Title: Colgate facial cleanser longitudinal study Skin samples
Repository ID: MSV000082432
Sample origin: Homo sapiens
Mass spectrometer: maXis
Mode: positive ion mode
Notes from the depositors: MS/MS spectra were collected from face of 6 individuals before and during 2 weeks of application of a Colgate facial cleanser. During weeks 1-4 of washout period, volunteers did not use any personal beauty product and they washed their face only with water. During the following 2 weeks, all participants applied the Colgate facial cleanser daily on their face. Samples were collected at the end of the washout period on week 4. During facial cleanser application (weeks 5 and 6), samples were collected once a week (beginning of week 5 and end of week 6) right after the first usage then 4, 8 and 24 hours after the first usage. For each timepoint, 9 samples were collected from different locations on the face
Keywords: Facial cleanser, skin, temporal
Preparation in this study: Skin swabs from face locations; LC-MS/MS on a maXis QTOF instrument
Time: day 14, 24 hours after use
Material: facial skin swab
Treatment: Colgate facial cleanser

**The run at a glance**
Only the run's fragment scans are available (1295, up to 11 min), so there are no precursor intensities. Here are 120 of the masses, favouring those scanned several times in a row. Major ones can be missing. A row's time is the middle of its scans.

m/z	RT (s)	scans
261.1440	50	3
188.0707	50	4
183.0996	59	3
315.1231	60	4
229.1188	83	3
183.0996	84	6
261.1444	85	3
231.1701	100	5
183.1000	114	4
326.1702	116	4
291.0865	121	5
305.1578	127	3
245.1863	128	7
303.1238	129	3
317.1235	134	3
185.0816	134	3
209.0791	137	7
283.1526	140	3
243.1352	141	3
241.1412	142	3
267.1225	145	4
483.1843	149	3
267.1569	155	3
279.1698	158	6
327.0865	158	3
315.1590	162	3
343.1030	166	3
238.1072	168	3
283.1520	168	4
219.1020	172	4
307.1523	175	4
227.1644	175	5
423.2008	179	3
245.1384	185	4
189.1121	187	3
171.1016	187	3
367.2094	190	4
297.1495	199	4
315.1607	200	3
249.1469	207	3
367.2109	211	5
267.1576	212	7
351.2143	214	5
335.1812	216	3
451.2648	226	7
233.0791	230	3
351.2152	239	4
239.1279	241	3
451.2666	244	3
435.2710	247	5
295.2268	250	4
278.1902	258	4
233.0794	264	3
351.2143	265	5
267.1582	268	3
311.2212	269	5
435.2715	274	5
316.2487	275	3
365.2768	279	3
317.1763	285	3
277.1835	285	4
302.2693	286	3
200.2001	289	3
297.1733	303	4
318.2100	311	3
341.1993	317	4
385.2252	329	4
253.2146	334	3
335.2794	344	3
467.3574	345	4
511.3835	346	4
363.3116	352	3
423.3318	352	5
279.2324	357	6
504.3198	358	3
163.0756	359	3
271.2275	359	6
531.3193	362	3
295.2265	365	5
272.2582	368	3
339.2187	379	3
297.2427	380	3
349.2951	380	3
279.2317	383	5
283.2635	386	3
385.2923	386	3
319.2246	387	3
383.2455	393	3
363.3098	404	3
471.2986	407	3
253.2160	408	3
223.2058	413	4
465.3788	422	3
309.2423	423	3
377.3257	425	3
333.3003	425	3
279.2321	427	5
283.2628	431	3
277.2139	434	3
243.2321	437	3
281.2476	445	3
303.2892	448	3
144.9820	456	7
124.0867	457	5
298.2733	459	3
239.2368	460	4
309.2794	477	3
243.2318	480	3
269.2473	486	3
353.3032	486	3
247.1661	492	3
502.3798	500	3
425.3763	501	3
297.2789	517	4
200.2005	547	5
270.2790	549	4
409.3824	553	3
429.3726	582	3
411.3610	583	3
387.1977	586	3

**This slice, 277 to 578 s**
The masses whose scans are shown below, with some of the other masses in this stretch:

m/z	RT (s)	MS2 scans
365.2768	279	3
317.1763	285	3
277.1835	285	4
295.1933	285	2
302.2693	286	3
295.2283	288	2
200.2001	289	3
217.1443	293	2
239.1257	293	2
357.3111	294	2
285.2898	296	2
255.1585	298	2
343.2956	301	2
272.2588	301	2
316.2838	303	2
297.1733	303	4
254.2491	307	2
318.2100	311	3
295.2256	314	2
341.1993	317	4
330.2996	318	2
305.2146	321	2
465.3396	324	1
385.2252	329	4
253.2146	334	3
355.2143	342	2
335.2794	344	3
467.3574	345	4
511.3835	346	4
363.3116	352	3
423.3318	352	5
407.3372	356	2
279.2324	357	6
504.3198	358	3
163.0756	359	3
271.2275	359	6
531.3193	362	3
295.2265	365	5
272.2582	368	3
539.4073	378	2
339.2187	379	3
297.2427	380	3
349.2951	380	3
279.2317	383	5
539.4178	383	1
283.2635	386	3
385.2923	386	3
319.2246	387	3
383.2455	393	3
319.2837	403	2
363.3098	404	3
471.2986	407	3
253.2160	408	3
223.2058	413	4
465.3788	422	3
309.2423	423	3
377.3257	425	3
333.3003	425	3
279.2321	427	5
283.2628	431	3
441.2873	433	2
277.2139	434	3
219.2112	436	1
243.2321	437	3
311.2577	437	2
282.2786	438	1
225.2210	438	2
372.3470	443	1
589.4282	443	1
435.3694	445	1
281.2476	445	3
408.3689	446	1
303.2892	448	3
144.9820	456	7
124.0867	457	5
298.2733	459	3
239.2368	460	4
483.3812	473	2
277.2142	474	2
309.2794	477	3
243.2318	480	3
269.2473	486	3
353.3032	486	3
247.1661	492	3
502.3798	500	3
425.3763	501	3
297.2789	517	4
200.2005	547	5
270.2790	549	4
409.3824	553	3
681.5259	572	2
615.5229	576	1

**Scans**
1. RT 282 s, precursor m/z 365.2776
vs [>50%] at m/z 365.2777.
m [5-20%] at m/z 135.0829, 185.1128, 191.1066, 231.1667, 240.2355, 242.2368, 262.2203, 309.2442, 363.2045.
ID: Ion formula probably C19H38N2NaO3+.

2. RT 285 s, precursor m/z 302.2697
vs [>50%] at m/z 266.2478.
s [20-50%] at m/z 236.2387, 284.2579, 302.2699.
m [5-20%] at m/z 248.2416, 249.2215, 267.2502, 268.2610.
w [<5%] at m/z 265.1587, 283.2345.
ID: A weak lead: SPB 17:1;O3, C17H35NO3, [M+H]+.
Annotated peaks:
- m/z 236.2387 C16H30N+
- m/z 249.2215 C17H29O+ (2 H2O + NH3 lost)
- m/z 266.2478 C17H32NO+ (2 H2O lost)
- m/z 284.2579 C17H34NO2+ (H2O lost)
- m/z 302.2699 C17H36NO3+ precursor

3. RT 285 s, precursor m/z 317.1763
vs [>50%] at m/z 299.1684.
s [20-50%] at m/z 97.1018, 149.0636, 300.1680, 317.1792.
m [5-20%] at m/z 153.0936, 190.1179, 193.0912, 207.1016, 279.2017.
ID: Ion formula probably C19H25O4+. This scan alone may not settle the call.

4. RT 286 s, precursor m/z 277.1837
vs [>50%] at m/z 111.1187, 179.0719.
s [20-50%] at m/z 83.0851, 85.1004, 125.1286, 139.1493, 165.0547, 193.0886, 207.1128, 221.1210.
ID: Ion formula probably C14H29O3S+. This scan alone may not settle the call. Some main peaks are unassigned, so the spectrum may be mixed.

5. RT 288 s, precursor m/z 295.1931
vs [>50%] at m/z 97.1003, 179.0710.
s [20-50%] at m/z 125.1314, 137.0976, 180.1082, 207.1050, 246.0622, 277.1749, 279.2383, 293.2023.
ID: Ion formula probably C14H31O4S+. This scan alone may not settle the call. Some main peaks are unassigned, so the spectrum may be mixed.

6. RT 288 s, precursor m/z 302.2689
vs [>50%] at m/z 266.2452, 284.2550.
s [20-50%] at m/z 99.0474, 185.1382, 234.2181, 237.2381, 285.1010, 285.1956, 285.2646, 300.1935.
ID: Ion formula probably C17H36NO3+. Some main peaks are unassigned, so the spectrum may be mixed.

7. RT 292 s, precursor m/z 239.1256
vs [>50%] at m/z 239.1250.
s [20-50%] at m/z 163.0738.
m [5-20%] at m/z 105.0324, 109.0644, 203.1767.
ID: Ion formula probably C11H20NaO4+. This scan alone may not settle the call.
Annotated peaks:
- m/z 105.0324 C7H5O+
- m/z 109.0644 C7H9O+
- m/z 163.0738 C8H12NaO2+ (C3H8O2 lost)
- m/z 239.1250 C11H20NaO4+ precursor

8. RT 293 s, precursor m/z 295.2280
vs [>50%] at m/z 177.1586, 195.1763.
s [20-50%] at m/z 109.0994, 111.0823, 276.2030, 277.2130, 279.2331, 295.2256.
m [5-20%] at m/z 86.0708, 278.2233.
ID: Composition C18H31O3+; not identified further. This scan alone may not settle the call. Some main peaks are unassigned, so the spectrum may be mixed.

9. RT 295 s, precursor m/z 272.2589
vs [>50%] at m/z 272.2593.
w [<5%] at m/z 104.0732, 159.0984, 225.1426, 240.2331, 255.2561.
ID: Ion formula probably C16H34NO2+.

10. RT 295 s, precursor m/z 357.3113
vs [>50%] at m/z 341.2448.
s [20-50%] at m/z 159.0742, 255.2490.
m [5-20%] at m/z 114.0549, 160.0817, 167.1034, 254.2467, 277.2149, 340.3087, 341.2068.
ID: Ion formula probably C20H41N2O3+. This scan alone may not settle the call. Some main peaks are unassigned, so the spectrum may be mixed.

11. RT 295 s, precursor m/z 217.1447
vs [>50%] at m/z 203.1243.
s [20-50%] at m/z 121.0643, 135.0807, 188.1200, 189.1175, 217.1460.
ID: Ion formula probably C11H21O4+. This scan alone may not settle the call.

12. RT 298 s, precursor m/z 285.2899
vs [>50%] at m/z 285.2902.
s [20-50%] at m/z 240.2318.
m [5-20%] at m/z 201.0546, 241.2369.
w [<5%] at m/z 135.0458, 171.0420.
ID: Ion formula probably C17H37N2O+. This scan alone may not settle the call.
Annotated peaks:
- m/z 240.2318 C15H30NO+ (C2H7N lost)
- m/z 285.2902 C17H37N2O+ precursor
Possible structures for C17H36N2O [M+H]+ (probability):
- N-[3-(Dimethylamino)propyl]dodecanamide, CCCCCCCCCCCC(=O)NCCCN(C)C (0.13)
- N-[2-(dimethylamino)ethyl]tridecanamide, CCCCCCCCCCCCC(=O)NCCN(C)C (0.10)
- N-[3-(ethylamino)propyl]dodecanamide, CCCCCCCCCCCC(=O)NCCCNCC (0.04)
- something else (0.73)

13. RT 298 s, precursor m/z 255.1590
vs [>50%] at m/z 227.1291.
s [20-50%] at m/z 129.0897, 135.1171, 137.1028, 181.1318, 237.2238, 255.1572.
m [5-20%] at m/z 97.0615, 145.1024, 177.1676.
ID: Ion formula probably C14H23O4+. This scan alone may not settle the call.
Annotated peaks:
- m/z 129.0897 C7H13O2+ (C7H10O2 lost)
- m/z 135.1171 C10H15+ (C4H8O4 lost)
- m/z 145.1024 C11H13+
- m/z 227.1291 C12H19O4+ (C2H4 lost)
- m/z 255.1572 C14H23O4+ precursor

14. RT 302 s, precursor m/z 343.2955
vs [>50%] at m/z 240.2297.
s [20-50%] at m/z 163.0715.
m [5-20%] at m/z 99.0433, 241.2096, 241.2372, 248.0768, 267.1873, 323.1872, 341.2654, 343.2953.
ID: Ion formula probably C19H39N2O3+. This scan alone may not settle the call. Some main peaks are unassigned, so the spectrum may be mixed.

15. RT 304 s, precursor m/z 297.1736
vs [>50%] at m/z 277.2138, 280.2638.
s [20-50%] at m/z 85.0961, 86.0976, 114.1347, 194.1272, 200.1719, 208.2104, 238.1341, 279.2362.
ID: Small ions: 86.0976 C5H12N+.

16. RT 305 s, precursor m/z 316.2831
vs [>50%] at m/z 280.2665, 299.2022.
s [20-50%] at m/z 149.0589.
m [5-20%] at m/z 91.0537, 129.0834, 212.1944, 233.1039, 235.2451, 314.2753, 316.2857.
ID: Ion formula probably C18H38NO3+. Some main peaks are unassigned, so the spectrum may be mixed.

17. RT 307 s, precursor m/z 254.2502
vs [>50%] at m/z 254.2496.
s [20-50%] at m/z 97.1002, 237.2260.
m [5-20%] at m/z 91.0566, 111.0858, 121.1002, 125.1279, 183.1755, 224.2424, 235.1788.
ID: No annotation.

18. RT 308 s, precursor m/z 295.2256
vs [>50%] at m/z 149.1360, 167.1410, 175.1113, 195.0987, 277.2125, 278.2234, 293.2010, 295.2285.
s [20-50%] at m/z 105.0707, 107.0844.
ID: Ion formula probably C18H31O3+. Some main peaks are unassigned, so the spectrum may be mixed.

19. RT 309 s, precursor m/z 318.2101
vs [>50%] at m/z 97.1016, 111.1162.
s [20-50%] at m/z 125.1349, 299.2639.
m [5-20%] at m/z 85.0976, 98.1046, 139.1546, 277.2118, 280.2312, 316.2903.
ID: Ion formula probably C16H32NO3S+.
Annotated peaks:
- m/z 97.1016 C7H13+
- m/z 111.1162 C8H15+

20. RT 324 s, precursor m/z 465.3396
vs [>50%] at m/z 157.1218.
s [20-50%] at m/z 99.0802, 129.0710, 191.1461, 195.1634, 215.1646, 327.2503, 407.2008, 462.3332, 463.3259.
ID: Ion formula probably C24H49O8+. This scan alone may not settle the call. Some main peaks are unassigned, so the spectrum may be mixed.

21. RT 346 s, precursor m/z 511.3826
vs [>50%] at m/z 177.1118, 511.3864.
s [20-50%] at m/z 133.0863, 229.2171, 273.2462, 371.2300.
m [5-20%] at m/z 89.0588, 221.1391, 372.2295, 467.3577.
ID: Likely formula C26H54O9 ([M+H]+, ion C26H55O9+). Likely class: Organooxygen compounds.
Annotated peaks:
- m/z 89.0588 C4H9O2+
- m/z 133.0863 C6H13O3+
- m/z 177.1118 C8H17O4+
- m/z 221.1391 C10H21O5+
- m/z 229.2171 C14H29O2+
- m/z 371.2300 C16H35O9+ (C10H20 lost)
- m/z 467.3577 C24H51O8+ (C2H4O lost)
- m/z 511.3864 C26H55O9+ precursor
Possible structures for C26H54O9 [M+H]+ (probability):
- CCCCCCCCCCOCCOCCOCCOCCOCCOCCOCCOCCO (0.27)
- something else (0.73)

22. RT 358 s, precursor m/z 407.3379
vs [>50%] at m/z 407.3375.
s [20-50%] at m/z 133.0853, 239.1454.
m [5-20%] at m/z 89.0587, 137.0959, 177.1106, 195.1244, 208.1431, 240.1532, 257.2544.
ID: Likely Laureth-5, CCCCCCCCCCCCOCCOCCOCCOCCOCCO or a close isomer (C22H46O6, [M+H]+). Likely class: Organooxygen compounds.
Annotated peaks:
- m/z 137.0959 C9H13O+
- m/z 407.3375 C22H47O6+ precursor
Possible structures for C22H46O6 [M+H]+ (probability):
- Laureth-5, CCCCCCCCCCCCOCCOCCOCCOCCOCCO (0.43)
- something else (0.57)

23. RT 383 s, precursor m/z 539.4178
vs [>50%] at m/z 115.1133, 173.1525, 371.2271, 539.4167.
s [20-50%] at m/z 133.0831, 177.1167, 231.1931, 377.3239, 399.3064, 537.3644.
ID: Ion formula probably C28H59O9+. This scan alone may not settle the call. Some main peaks are unassigned, so the spectrum may be mixed.

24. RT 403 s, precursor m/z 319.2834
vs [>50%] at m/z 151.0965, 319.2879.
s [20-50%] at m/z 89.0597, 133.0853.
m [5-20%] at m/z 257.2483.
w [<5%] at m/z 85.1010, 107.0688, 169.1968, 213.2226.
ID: Putatively Triethylene Glycol Monododecyl Ether (C18H38O4, [M+H]+): CCCCCCCCCCCCOCCOCCOCCO Chain, branch and double-bond positions are not determined.
Annotated peaks:
- m/z 85.1010 C6H13+
- m/z 151.0965 C6H15O4+ (C12H24 lost)
- m/z 319.2879 C18H39O4+ precursor

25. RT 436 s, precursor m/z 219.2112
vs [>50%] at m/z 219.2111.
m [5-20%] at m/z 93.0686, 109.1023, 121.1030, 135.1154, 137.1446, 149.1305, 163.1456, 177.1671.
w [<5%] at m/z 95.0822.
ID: Ion formula probably C16H27+. Possibly formed in the source.

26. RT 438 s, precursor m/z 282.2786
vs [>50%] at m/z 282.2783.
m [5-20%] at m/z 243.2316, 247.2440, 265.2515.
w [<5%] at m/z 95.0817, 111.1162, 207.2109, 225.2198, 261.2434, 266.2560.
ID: Composition C18H36NO+; not identified further. This scan alone may not settle the call.

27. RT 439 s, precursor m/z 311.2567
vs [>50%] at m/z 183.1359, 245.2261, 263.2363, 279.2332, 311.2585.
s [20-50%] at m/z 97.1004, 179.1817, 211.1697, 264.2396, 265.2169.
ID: Ion formula probably C19H35O3+. Some main peaks are unassigned, so the spectrum may be mixed.

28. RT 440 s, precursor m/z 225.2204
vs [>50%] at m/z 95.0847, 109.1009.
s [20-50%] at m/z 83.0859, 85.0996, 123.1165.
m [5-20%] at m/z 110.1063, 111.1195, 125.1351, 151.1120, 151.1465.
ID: Composition C15H29O+; not identified further. This scan alone may not settle the call.
Annotated peaks:
- m/z 83.0859 C6H11+ (C9H18O lost)
- m/z 95.0847 C7H11+ (C8H18O lost)
- m/z 109.1009 C8H13+ (C7H16O lost)
- m/z 123.1165 C9H15+ (C6H14O lost)

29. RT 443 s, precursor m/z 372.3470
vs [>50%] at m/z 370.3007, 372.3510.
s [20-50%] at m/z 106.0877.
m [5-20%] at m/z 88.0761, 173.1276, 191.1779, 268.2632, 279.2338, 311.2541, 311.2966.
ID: Small ions: 88.0761 C4H10NO+.

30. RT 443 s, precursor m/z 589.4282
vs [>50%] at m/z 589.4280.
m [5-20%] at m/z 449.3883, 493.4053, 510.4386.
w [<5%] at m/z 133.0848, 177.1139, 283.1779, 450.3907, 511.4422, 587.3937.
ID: Composition C30H62NaO9+; not identified further. This ion alone may not settle the call.

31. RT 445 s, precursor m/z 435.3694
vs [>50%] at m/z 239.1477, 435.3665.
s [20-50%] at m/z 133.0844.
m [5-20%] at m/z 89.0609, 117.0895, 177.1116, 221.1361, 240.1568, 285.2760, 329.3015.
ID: Likely formula C24H50O6 ([M+H]+, ion C24H51O6+). This scan alone may not settle the call.
Annotated peaks:
- m/z 239.1477 C10H23O6+ (C14H28 lost)
- m/z 435.3665 C24H51O6+ precursor
Possible structures for C24H50O6 [M+H]+ (probability):
- CCCCCCCCCCCCCCOCCOCCOCCOCCOCCO (0.31)
- CCCCCCCCOCCOCCOCCOCCOCCOCCCCCC (0.05)
- CCCCCCCOCCOCCOCCOCCOCCOCCCCCCC (0.03)
- something else (0.61)

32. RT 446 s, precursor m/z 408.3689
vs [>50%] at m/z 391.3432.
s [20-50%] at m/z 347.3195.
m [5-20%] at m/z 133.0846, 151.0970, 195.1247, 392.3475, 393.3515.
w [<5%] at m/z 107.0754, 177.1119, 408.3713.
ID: Tentatively 2-[2-[2-(2-tetradecoxyethoxy)ethoxy]ethoxy]ethanol, CCCCCCCCCCCCCCOCCOCCOCCOCCO or a related isomer (C22H46O5, [M+NH4]+).
Annotated peaks:
- m/z 151.0970 C6H15O4+
- m/z 391.3432 C22H47O5+ (NH3 lost)
- m/z 408.3713 C22H50NO5+ precursor

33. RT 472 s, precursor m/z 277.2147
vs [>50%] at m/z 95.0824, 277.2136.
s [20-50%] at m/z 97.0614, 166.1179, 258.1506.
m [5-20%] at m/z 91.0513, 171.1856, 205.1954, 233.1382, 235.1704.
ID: Composition C16H30NaO2+; not identified further. This ion alone may not settle the call.
Annotated peaks:
- m/z 97.0614 C4H10NaO+ (C12H20O lost)
- m/z 205.1954 C15H25+
- m/z 277.2136 C16H30NaO2+ precursor

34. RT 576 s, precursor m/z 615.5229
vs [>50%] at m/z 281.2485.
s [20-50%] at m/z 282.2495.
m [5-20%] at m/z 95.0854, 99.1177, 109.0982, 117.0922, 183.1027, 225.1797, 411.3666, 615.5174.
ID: Small ions: 117.0922 C6H13O2+, 99.1177 C7H15+, 95.0854 C7H11+.

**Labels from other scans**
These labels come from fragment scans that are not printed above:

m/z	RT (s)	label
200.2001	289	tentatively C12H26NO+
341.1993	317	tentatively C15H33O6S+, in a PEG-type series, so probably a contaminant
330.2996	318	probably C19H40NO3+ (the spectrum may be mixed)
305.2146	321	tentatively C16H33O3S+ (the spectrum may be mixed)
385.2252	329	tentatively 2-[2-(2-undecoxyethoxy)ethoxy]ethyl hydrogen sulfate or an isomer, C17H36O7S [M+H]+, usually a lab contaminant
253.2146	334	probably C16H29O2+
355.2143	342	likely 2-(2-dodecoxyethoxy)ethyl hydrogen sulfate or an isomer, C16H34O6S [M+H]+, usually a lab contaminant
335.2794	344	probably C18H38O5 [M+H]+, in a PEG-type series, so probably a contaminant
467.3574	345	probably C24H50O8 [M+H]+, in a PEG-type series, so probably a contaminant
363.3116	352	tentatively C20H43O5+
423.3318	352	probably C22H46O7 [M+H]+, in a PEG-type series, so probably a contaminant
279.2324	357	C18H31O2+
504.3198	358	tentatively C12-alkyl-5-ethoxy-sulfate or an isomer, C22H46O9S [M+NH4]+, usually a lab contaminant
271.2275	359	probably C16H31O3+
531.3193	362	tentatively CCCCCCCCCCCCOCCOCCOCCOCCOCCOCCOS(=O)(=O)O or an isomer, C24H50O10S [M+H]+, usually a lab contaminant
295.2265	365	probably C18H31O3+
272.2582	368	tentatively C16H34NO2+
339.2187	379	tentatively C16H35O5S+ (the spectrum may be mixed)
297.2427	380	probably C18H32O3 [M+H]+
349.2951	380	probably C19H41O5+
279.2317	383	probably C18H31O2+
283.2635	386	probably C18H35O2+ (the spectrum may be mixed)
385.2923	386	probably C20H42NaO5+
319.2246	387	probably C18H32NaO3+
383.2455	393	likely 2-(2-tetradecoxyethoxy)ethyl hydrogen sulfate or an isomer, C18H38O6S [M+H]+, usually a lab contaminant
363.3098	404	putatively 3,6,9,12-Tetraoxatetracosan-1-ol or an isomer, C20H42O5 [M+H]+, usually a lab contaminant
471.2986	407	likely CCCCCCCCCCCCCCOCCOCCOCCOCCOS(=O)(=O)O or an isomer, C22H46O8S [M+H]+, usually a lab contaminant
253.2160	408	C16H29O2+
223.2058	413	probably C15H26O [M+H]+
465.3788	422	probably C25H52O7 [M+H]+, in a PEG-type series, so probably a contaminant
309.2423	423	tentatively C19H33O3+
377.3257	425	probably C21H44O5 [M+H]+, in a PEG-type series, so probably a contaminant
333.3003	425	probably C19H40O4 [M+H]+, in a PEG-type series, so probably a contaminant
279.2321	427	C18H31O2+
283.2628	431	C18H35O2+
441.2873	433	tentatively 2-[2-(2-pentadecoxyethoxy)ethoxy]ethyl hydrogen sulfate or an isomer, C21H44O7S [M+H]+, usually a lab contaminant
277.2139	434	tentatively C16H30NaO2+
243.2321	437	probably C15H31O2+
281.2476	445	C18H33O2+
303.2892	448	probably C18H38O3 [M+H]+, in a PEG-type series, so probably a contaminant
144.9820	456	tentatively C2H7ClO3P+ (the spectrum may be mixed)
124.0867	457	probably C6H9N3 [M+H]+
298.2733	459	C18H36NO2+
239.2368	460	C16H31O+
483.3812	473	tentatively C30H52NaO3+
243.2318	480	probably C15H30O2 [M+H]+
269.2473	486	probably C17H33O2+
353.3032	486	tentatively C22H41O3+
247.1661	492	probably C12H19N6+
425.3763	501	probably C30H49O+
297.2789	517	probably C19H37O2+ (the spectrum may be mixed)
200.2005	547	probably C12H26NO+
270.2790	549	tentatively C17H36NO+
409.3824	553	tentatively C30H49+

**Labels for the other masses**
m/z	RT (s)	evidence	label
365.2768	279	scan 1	tentatively C19H38N2NaO3+
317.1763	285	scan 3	tentatively C19H25O4+
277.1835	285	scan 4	tentatively C14H29O3S+ (the spectrum may be mixed)
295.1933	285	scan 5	tentatively C14H31O4S+ (the spectrum may be mixed)
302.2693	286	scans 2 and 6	tentatively SPB 17:1;O3, C17H35NO3 [M+H]+
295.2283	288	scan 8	probably C18H31O3+ (the spectrum may be mixed)
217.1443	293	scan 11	tentatively C11H21O4+
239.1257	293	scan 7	tentatively C11H20NaO4+
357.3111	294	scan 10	tentatively C20H41N2O3+ (the spectrum may be mixed)
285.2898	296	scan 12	tentatively C17H37N2O+
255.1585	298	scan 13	tentatively C14H23O4+
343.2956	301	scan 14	tentatively C19H39N2O3+ (the spectrum may be mixed)
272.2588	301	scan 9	tentatively C16H34NO2+
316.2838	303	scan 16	tentatively C18H38NO3+ (the spectrum may be mixed)
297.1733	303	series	likely an ethoxylated polymer, in a series 44.026 Da apart in neutral mass
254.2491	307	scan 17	unlabelled
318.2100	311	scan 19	tentatively C16H32NO3S+
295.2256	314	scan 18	tentatively C18H31O3+ (the spectrum may be mixed)
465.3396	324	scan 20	tentatively C24H49O8+ (the spectrum may be mixed)
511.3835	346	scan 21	probably C26H54O9 [M+H]+, in a PEG-type series, so probably a contaminant
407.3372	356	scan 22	likely Laureth-5 or an isomer, C22H46O6 [M+H]+, usually a lab contaminant
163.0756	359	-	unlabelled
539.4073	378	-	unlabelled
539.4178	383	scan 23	tentatively C28H59O9+ (the spectrum may be mixed)
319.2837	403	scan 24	putatively Triethylene Glycol Monododecyl Ether or an isomer, C18H38O4 [M+H]+, usually a lab contaminant
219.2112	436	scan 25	tentatively C16H27+
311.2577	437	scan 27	tentatively C19H35O3+ (the spectrum may be mixed)
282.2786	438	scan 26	probably C18H36NO+
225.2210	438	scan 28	probably C15H29O+
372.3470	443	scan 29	unlabelled
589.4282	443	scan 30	probably C30H62NaO9+
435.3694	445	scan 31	probably C24H50O6 [M+H]+, in a PEG-type series, so probably a contaminant
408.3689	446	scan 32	tentatively 2-[2-[2-(2-tetradecoxyethoxy)ethoxy]ethoxy]ethanol or an isomer, C22H46O5 [M+NH4]+, usually a lab contaminant
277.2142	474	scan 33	probably C16H30NaO2+
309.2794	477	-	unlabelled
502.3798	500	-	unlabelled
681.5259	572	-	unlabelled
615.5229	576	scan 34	unlabelled